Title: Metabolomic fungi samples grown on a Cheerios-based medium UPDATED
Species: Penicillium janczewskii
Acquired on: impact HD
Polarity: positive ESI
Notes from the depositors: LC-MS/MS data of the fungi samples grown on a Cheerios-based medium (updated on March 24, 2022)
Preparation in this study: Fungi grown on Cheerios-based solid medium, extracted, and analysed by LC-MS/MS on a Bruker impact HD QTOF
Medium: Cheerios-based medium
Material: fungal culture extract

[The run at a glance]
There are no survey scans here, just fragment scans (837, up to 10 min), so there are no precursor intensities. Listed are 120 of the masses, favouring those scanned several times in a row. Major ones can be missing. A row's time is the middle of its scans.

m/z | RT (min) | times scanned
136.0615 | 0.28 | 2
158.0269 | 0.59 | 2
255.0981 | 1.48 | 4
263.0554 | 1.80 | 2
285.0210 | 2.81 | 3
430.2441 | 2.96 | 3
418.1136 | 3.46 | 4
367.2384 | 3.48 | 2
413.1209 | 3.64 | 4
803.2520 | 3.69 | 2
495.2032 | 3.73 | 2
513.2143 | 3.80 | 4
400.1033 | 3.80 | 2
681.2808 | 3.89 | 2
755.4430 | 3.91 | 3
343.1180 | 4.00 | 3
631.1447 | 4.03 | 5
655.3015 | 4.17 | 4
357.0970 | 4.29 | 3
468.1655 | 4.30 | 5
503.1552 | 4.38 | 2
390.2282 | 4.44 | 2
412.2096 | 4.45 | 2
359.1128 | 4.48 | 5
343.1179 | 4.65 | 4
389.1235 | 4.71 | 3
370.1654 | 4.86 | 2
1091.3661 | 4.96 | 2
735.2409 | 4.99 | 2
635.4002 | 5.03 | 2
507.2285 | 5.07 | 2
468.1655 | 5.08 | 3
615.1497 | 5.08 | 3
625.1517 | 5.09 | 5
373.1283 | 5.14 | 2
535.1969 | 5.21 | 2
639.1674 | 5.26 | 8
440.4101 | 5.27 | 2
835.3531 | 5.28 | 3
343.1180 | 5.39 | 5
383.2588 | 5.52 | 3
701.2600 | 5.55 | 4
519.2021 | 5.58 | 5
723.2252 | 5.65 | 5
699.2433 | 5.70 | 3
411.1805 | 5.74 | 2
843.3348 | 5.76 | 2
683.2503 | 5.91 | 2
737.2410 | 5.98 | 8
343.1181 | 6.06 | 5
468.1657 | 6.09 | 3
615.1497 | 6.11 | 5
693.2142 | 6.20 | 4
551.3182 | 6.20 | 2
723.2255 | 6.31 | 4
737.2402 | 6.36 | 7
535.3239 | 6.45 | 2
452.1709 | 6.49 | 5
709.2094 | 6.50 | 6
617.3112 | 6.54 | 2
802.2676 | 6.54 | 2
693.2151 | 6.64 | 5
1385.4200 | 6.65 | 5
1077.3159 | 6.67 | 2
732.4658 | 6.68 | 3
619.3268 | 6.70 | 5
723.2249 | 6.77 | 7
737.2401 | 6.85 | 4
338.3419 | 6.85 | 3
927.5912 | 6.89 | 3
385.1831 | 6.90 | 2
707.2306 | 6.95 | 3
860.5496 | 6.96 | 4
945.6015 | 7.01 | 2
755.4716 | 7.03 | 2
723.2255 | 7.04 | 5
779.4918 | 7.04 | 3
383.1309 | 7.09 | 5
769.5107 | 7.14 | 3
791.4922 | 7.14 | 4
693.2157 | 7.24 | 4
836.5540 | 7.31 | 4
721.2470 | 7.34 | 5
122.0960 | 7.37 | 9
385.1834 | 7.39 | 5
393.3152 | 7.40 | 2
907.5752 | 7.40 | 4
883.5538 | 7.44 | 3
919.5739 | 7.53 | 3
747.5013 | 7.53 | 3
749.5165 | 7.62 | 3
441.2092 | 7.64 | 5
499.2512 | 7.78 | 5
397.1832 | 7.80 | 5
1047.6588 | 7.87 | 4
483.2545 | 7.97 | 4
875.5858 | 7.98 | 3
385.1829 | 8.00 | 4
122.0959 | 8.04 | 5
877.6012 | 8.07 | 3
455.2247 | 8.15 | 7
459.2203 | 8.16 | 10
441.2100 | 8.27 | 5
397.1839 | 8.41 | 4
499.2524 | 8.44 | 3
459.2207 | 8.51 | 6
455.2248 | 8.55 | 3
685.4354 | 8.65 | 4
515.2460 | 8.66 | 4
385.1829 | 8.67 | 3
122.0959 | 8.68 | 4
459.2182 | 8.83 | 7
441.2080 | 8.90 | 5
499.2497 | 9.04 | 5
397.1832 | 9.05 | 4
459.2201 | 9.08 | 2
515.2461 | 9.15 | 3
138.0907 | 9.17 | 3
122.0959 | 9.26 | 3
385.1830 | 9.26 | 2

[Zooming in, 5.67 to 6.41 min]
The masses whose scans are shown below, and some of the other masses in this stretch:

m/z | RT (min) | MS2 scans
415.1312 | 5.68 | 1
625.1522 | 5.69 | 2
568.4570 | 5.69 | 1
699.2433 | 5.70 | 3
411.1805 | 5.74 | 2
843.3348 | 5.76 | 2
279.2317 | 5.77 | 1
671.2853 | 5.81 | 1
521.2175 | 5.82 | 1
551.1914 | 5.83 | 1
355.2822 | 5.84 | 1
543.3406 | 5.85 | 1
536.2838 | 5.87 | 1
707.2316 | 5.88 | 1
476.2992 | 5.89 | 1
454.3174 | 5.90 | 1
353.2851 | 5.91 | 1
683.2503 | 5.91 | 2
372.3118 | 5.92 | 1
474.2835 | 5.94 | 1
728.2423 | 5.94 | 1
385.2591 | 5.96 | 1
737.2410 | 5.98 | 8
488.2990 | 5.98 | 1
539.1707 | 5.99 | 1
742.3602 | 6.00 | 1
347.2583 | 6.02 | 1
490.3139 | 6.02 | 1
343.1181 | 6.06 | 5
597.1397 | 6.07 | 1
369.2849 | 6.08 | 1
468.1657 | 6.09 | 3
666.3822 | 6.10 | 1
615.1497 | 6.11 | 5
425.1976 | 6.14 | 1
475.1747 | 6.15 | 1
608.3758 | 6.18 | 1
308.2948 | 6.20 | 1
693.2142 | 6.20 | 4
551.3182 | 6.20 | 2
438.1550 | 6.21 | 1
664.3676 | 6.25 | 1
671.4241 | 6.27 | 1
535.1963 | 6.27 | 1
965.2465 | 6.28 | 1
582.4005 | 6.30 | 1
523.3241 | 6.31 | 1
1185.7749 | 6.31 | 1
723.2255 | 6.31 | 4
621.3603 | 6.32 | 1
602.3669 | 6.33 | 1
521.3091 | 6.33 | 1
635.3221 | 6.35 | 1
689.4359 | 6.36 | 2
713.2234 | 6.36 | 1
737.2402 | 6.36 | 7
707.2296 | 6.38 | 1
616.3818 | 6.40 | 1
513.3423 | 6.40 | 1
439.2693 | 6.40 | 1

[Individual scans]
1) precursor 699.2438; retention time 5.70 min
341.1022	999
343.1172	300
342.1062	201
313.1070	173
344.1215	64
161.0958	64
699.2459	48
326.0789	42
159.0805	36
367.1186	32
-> Candidate ion formulas, none certain: C25H44N2NaO19+ 0.70. Top candidate: [M+Na]+ of C25H44N2O19. Under C25H44N2NaO19+: fragments: 343.1172 C19H19O6+, 341.1022 C19H17O6+, 313.1070 C18H17O5+, 161.0958 C11H13O+.

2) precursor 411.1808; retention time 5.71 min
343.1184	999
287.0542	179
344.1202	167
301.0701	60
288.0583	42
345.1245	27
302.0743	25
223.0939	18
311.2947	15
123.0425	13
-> C24H27O6+; most likely C24H26O6 as [M+H]+. No structure assigned. (p = 0.96).
Assigned peaks:
- 343.1184 C19H19O6+
- 301.0701 C16H13O6+
- 287.0542 C15H11O6+

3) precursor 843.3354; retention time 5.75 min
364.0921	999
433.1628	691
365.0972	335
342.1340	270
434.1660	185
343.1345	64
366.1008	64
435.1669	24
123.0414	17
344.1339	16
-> Comes out with scan 2, and the two masses fit one molecule, C24H26O6, as [M+H]+ there and [2M+Na]+ here. So this ion is probably C48H52NaO12+.

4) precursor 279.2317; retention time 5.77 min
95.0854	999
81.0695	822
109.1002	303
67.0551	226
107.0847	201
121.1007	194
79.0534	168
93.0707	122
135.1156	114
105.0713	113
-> Probably FA 18:3, C18H30O2, as [M+H]+. (p = 0.81).
Assigned peaks:
- 135.1156 C10H15+
- 121.1007 C9H13+
- 109.1002 C8H13+
- 107.0847 C8H11+
- 95.0854 C7H11+
- 81.0695 C6H9+
- 79.0534 C6H7+

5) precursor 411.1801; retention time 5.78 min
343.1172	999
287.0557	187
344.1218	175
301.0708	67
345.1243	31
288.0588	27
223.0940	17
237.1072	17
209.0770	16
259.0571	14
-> C24H27O6+; most likely C24H26O6 as [M+H]+. No structure assigned. (p = 0.96). Likely class: Benzopyrans.
Assigned peaks:
- 343.1172 C19H19O6+
- 301.0708 C16H13O6+
- 287.0557 C15H11O6+

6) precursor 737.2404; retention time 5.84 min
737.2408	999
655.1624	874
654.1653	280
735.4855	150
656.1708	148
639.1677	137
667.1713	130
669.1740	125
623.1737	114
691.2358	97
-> Neutral losses: C5H8 to 669.1740. Candidate ion formulas, none certain: C33H41N2O17+ 0.76. Top candidate: [M+H]+ of C33H40N2O17. Under C33H41N2O17+: fragments: 691.2358 C32H39N2O15+, 669.1740 C28H33N2O17+, 654.1653 C28H32NO17+, 623.1737 C32H31O13+.

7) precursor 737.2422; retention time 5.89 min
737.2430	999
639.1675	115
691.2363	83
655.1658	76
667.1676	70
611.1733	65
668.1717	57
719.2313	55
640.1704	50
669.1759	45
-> Best formula C36H44BrF3N2O6 as [M+H]+; not identified further.
Assigned peaks:
- 737.2430 C36H45BrF3N2O6+ precursor
- 719.2313 C36H43BrF3N2O5+
- 691.2363 C35H43BrF3N2O4+
- 669.1759 C31H37BrF3N2O6+
- 655.1658 C35H35BrF3O4+

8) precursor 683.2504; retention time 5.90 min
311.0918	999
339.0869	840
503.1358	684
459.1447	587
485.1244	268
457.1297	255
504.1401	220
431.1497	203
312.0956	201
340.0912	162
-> Best ion formula, uncertain: C39H39O11+. (p = 0.76).
Assigned peaks:
- 485.1244 C28H21O8+
- 459.1447 C27H23O7+
- 431.1497 C26H23O6+
- 339.0869 C19H15O6+
- 311.0918 C18H15O5+

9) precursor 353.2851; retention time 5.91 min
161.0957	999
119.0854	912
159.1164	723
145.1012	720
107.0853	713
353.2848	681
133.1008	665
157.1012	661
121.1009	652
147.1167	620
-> The ion is C25H37O+. (p = 1.00). Likely class: Prenol lipids.
Assigned peaks:
- 353.2848 C25H37O+ precursor
- 161.0957 C11H13O+
- 159.1164 C12H15+
- 157.1012 C12H13+
- 147.1167 C11H15+
- 145.1012 C11H13+
- 133.1008 C10H13+
- 121.1009 C9H13+
- 119.0854 C9H11+
- 107.0853 C8H11+

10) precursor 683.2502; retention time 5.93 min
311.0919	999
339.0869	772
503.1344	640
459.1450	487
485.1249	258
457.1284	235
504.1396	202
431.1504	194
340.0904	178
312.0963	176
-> Best ion formula, uncertain: C39H39O11+. (p = 0.76).
Assigned peaks:
- 503.1344 C28H23O9+
- 459.1450 C27H23O7+
- 457.1284 C27H21O7+
- 339.0869 C19H15O6+
- 311.0919 C18H15O5+

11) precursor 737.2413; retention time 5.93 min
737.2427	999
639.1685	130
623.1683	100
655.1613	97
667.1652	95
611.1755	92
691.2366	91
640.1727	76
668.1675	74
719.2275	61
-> Formula only (level 4): C44H29FN8O3, [M+H]+.
Assigned peaks:
- 737.2427 C44H30FN8O3+ precursor
- 719.2275 C44H28FN8O2+
- 691.2366 C43H28FN8O+
- 668.1675 C39H21FN8O3+•
- 667.1652 C39H20FN8O3+
- 655.1613 C38H20FN8O3+
- 640.1727 C43H22N5O2+
- 623.1683 C38H21N7O3+•

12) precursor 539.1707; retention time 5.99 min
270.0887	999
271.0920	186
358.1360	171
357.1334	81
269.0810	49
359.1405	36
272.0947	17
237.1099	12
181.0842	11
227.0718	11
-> Best ion formula, uncertain: C32H27O8+. (p = 0.63).
Assigned peaks:
- 358.1360 C27H18O+•
- 357.1334 C20H21O6+
- 270.0887 C16H14O4+•
- 269.0810 C16H13O4+

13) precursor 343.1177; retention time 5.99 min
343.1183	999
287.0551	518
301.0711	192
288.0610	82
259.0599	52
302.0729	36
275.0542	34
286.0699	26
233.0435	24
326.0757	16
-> C19H19O6+; most likely C19H18O6 as [M+H]+. No structure assigned. (p = 0.97).
Assigned peaks:
- 343.1183 C19H19O6+ precursor
- 301.0711 C16H13O6+
- 287.0551 C15H11O6+
- 275.0542 C14H11O6+
- 259.0599 C14H11O5+
- 233.0435 C12H9O5+
Ranked candidates for C19H18O6 [M+H]+:
- C=CC(C)(C)c1c(O)c2c3c(c(O)cc(C)c3c1O)C(O)=C(O)C2=O: 0.19
- 1,4,6-Trihydroxy-5-methoxy-7-prenylxanthone, COc1c(O)c(CC=C(C)C)cc2c(=O)c3c(O)ccc(O)c3oc12: 0.07
- Umbilicaxanthone A, COc1cc(CC=C(C)C)c(O)c2c(=O)c3cc(O)cc(O)c3oc12: 0.07
- other: 0.67

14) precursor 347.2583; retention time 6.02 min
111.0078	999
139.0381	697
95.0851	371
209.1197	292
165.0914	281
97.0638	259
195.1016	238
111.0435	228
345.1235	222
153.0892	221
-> C22H35O3+; most likely C22H34O3 as [M+H]+. No structure assigned. (p = 0.82).
Assigned peaks:
- 195.1016 C11H15O3+
- 165.0914 C10H13O2+
- 139.0381 C7H7O3+
- 111.0435 C6H7O2+
- 111.0078 C5H3O3+
- 97.0638 C6H9O+
- 95.0851 C7H11+
Ranked candidates for C22H34O3 [M+H]+:
- CCCCCC=CCC=CCCCCCCCc1cc(O)cc(=O)o1 (in silico): 0.22
- other: 0.78

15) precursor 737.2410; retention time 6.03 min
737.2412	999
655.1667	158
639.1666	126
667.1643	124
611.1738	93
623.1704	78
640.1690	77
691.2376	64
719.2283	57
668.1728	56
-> Neutral losses: H2O to 719.2283.

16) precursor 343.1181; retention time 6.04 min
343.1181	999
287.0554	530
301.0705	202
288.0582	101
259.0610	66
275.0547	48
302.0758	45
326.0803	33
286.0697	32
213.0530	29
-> C19H19O6+; most likely C19H18O6 as [M+H]+. No structure assigned. (p = 0.96).
Assigned peaks:
- 343.1181 C19H19O6+ precursor
- 301.0705 C16H13O6+
- 287.0554 C15H11O6+
- 275.0547 C14H11O6+
Ranked candidates for C19H18O6 [M+H]+:
- C=CC(C)(C)c1c(O)c2c3c(c(O)cc(C)c3c1O)C(O)=C(O)C2=O: 0.19
- 1,4,6-Trihydroxy-5-methoxy-7-prenylxanthone, COc1c(O)c(CC=C(C)C)cc2c(=O)c3c(O)ccc(O)c3oc12: 0.07
- Umbilicaxanthone A, COc1cc(CC=C(C)C)c(O)c2c(=O)c3cc(O)cc(O)c3oc12: 0.07
- other: 0.67

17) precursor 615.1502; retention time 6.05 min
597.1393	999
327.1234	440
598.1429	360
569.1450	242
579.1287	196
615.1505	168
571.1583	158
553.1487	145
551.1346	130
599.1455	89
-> The ion is C33H27O12+. (p = 0.98).
Assigned peaks:
- 615.1505 C33H27O12+ precursor
- 597.1393 C33H25O11+
- 579.1287 C33H23O10+
- 571.1583 C32H27O10+
- 569.1450 C32H25O10+
- 553.1487 C32H25O9+
- 551.1346 C32H23O9+
- 327.1234 C19H19O5+

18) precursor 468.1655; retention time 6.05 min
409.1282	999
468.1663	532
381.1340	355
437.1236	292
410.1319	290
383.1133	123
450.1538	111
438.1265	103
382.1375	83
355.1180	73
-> Neutral losses: H2O to 450.1538, CH5N to 437.1236. Candidate ion formulas, none certain: C23H27NNaO8+ 0.18.

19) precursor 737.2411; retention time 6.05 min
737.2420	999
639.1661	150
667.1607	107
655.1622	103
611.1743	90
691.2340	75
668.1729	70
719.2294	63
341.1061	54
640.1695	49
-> C41H31F2N8O4+ fits the precursor's mass; [M+H]+ of C41H30F2N8O4. Structure not assigned.
Assigned peaks:
- 737.2420 C41H31F2N8O4+ precursor
- 719.2294 C41H29F2N8O3+
- 691.2340 C40H29F2N8O2+
- 667.1607 C36H21F2N8O4+
- 655.1622 C35H21F2N8O4+

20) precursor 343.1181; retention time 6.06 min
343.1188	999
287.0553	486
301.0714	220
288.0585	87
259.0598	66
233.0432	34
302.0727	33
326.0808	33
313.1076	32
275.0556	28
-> C19H19O6+; most likely C19H18O6 as [M+H]+. No structure assigned. (p = 0.95).
Assigned peaks:
- 343.1188 C19H19O6+ precursor
- 313.1076 C18H17O5+
- 301.0714 C16H13O6+
- 287.0553 C15H11O6+
- 275.0556 C14H11O6+
- 259.0598 C14H11O5+
- 233.0432 C12H9O5+
Ranked candidates for C19H18O6 [M+H]+:
- C=CC(C)(C)c1c(O)c2c3c(c(O)cc(C)c3c1O)C(O)=C(O)C2=O: 0.19
- 1,4,6-Trihydroxy-5-methoxy-7-prenylxanthone, COc1c(O)c(CC=C(C)C)cc2c(=O)c3c(O)ccc(O)c3oc12: 0.07
- Umbilicaxanthone A, COc1cc(CC=C(C)C)c(O)c2c(=O)c3cc(O)cc(O)c3oc12: 0.07
- other: 0.67

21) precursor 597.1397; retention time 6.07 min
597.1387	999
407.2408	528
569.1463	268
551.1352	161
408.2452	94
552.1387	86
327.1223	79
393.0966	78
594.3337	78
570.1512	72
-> The ion is C33H25O11+. This ion alone may not settle the call.

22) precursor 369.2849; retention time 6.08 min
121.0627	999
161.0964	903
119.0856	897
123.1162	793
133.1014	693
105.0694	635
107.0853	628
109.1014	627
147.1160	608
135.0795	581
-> Low-mass fragments fit 147.1160 C11H15+, 133.1014 C10H13+, 123.1162 C9H15+, 119.0856 C9H11+, 109.1014 C8H13+, 107.0853 C8H11+, 105.0694 C8H9+.

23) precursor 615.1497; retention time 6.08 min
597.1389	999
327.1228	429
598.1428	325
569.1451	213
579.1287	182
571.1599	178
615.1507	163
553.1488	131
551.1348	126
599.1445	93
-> The ion is C33H27O12+. (p = 0.98).
Assigned peaks:
- 615.1507 C33H27O12+ precursor
- 597.1389 C33H25O11+
- 579.1287 C33H23O10+
- 571.1599 C32H27O10+
- 569.1451 C32H25O10+
- 553.1488 C32H25O9+
- 551.1348 C32H23O9+
- 327.1228 C19H19O5+

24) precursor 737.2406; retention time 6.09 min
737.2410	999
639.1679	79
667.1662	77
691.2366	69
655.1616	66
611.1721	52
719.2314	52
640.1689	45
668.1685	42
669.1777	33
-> Neutral losses: C5H8 to 669.1777.

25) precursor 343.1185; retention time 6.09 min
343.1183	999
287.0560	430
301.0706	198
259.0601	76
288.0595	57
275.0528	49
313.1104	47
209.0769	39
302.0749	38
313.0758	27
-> Neutral losses: C3H6 to 301.0706, C4H8 to 287.0560.

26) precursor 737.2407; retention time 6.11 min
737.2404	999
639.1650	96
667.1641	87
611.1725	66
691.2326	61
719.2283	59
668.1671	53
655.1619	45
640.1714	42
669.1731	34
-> Neutral losses: H2O to 719.2283, CH2O2 to 691.2326.

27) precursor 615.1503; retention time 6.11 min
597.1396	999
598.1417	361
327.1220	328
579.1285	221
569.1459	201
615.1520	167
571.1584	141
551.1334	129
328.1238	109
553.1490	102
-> The ion is C33H27O12+. (p = 0.98).
Assigned peaks:
- 615.1520 C33H27O12+ precursor
- 597.1396 C33H25O11+
- 579.1285 C33H23O10+
- 571.1584 C32H27O10+
- 553.1490 C32H25O9+
- 551.1334 C32H23O9+
- 327.1220 C19H19O5+

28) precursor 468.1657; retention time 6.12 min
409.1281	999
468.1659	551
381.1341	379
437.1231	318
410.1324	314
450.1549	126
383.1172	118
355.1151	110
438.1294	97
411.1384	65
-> Neutral losses: H2O to 450.1549, CH5N to 437.1231.

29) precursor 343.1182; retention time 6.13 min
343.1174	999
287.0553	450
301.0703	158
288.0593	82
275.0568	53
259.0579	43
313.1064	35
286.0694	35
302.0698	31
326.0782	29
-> Neutral losses: C3H6 to 301.0703, C4H8 to 287.0553.

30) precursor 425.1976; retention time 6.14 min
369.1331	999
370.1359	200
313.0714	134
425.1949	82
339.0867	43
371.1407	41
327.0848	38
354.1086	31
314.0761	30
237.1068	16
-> [M+H]+ of C25H28O6; probably beta-Mangostin, COc1cc2oc3cc(O)c(OC)c(CC=C(C)C)c3c(=O)c2c(O)c1CC=C(C)C or a near isomer. (p = 0.71). Likely class: Benzopyrans.
Assigned peaks:
- 425.1949 C25H29O6+ precursor
- 369.1331 C21H21O6+
- 339.0867 C19H15O6+
- 313.0714 C17H13O6+
Ranked candidates for C25H28O6 [M+H]+:
- beta-Mangostin, COc1cc2oc3cc(O)c(OC)c(CC=C(C)C)c3c(=O)c2c(O)c1CC=C(C)C: 0.19
- Cowaxanthone B, COc1cc2oc3cc(O)c(CC=C(C)C)c(O)c3c(=O)c2c(CC=C(C)C)c1OC: 0.05
- other: 0.76

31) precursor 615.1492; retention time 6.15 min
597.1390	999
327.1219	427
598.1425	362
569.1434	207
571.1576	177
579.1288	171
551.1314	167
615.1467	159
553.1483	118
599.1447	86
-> The ion is C33H27O12+. (p = 0.98).
Assigned peaks:
- 615.1467 C33H27O12+ precursor
- 597.1390 C33H25O11+
- 579.1288 C33H23O10+
- 571.1576 C32H27O10+
- 569.1434 C32H25O10+
- 553.1483 C32H25O9+
- 551.1314 C32H23O9+
- 327.1219 C19H19O5+

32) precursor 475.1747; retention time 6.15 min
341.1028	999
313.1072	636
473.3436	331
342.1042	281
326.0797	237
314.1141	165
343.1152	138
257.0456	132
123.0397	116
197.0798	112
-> Best ion formula, uncertain: C28H27O7+. (p = 0.70).
Assigned peaks:
- 341.1028 C19H17O6+
- 314.1141 C18H18O5+•
- 313.1072 C18H17O5+
- 197.0798 C10H13O4+

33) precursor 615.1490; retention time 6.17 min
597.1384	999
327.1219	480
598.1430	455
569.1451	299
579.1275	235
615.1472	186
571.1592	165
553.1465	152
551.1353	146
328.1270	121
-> The ion is C33H27O12+. (p = 0.98).
Assigned peaks:
- 615.1472 C33H27O12+ precursor
- 597.1384 C33H25O11+
- 579.1275 C33H23O10+
- 571.1592 C32H27O10+
- 569.1451 C32H25O10+
- 553.1465 C32H25O9+
- 327.1219 C19H19O5+

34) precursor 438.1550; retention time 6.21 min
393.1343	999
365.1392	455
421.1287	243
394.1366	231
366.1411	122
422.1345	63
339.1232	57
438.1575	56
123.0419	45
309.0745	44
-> C21H26N3NaO4P+ fits the precursor's mass; [M+Na]+ of C21H26N3O4P. Structure not assigned.
Assigned peaks:
- 438.1575 C21H26N3NaO4P+ precursor
- 421.1287 C21H23N2NaO4P+
- 393.1343 C20H23N2NaO3P+

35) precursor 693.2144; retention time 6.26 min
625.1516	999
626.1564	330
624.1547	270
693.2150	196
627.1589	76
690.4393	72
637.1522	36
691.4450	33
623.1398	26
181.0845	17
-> Neutral losses: C5H8 to 625.1516. Candidate ion formulas, none certain: C31H37N2O16+ 0.22.

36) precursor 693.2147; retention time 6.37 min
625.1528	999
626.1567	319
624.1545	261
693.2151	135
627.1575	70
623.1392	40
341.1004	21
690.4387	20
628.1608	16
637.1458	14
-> Candidate ion formulas, none certain: C31H37N2O16+ 0.25.

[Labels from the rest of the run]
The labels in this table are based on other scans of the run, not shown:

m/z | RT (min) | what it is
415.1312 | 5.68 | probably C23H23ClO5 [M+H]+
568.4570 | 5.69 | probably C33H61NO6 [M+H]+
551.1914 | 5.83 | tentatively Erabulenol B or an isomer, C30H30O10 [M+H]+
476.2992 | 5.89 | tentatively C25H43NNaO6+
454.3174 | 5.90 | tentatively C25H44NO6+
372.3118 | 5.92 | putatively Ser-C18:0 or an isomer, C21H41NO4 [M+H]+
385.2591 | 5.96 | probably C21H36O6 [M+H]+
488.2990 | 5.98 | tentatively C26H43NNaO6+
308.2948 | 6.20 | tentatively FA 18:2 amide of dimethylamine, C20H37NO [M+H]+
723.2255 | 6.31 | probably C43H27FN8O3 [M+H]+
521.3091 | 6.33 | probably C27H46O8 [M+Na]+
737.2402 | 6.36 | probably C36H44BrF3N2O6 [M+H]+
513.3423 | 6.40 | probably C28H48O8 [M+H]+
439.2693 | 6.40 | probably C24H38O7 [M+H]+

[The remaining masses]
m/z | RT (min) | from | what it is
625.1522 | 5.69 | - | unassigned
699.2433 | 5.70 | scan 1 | unassigned
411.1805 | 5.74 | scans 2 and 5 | probably C24H26O6 [M+H]+
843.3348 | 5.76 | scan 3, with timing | probably [2M+Na]+ of the molecule that gives 411.1805 (C24H26O6)
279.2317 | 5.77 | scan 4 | likely FA 18:3, C18H30O2 [M+H]+
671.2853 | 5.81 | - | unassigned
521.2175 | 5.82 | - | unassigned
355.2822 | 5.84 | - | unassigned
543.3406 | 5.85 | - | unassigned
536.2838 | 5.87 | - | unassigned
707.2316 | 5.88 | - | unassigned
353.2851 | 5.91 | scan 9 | C25H37O+
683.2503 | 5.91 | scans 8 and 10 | tentatively C39H39O11+
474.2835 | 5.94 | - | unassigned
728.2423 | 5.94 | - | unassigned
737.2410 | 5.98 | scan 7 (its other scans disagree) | probably C36H44BrF3N2O6 [M+H]+
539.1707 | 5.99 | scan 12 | tentatively C32H27O8+
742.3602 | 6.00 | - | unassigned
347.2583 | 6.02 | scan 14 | probably C22H34O3 [M+H]+
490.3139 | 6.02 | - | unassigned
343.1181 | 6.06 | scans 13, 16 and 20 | probably C19H18O6 [M+H]+
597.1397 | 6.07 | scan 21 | probably C33H25O11+
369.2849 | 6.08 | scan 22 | unassigned
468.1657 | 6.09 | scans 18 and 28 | unassigned
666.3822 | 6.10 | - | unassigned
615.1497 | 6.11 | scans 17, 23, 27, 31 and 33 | C33H27O12+
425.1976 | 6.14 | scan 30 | likely beta-Mangostin or an isomer, C25H28O6 [M+H]+
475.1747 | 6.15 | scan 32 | tentatively C28H27O7+
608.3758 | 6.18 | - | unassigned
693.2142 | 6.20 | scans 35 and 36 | unassigned
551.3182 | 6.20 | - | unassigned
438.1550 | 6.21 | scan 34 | probably C21H26N3O4P [M+Na]+
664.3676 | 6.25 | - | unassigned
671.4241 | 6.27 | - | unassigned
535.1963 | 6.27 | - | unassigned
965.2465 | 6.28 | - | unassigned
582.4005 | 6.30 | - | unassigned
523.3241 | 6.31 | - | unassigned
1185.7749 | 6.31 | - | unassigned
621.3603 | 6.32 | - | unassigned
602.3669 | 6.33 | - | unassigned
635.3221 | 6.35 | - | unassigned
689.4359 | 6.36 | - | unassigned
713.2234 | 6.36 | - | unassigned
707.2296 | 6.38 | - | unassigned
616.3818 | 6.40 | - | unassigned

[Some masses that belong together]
- At 5.74 min, 2 masses probably come from one molecule, C24H26O6: 411.1805 [M+H]+ and 843.3348 [2M+Na]+.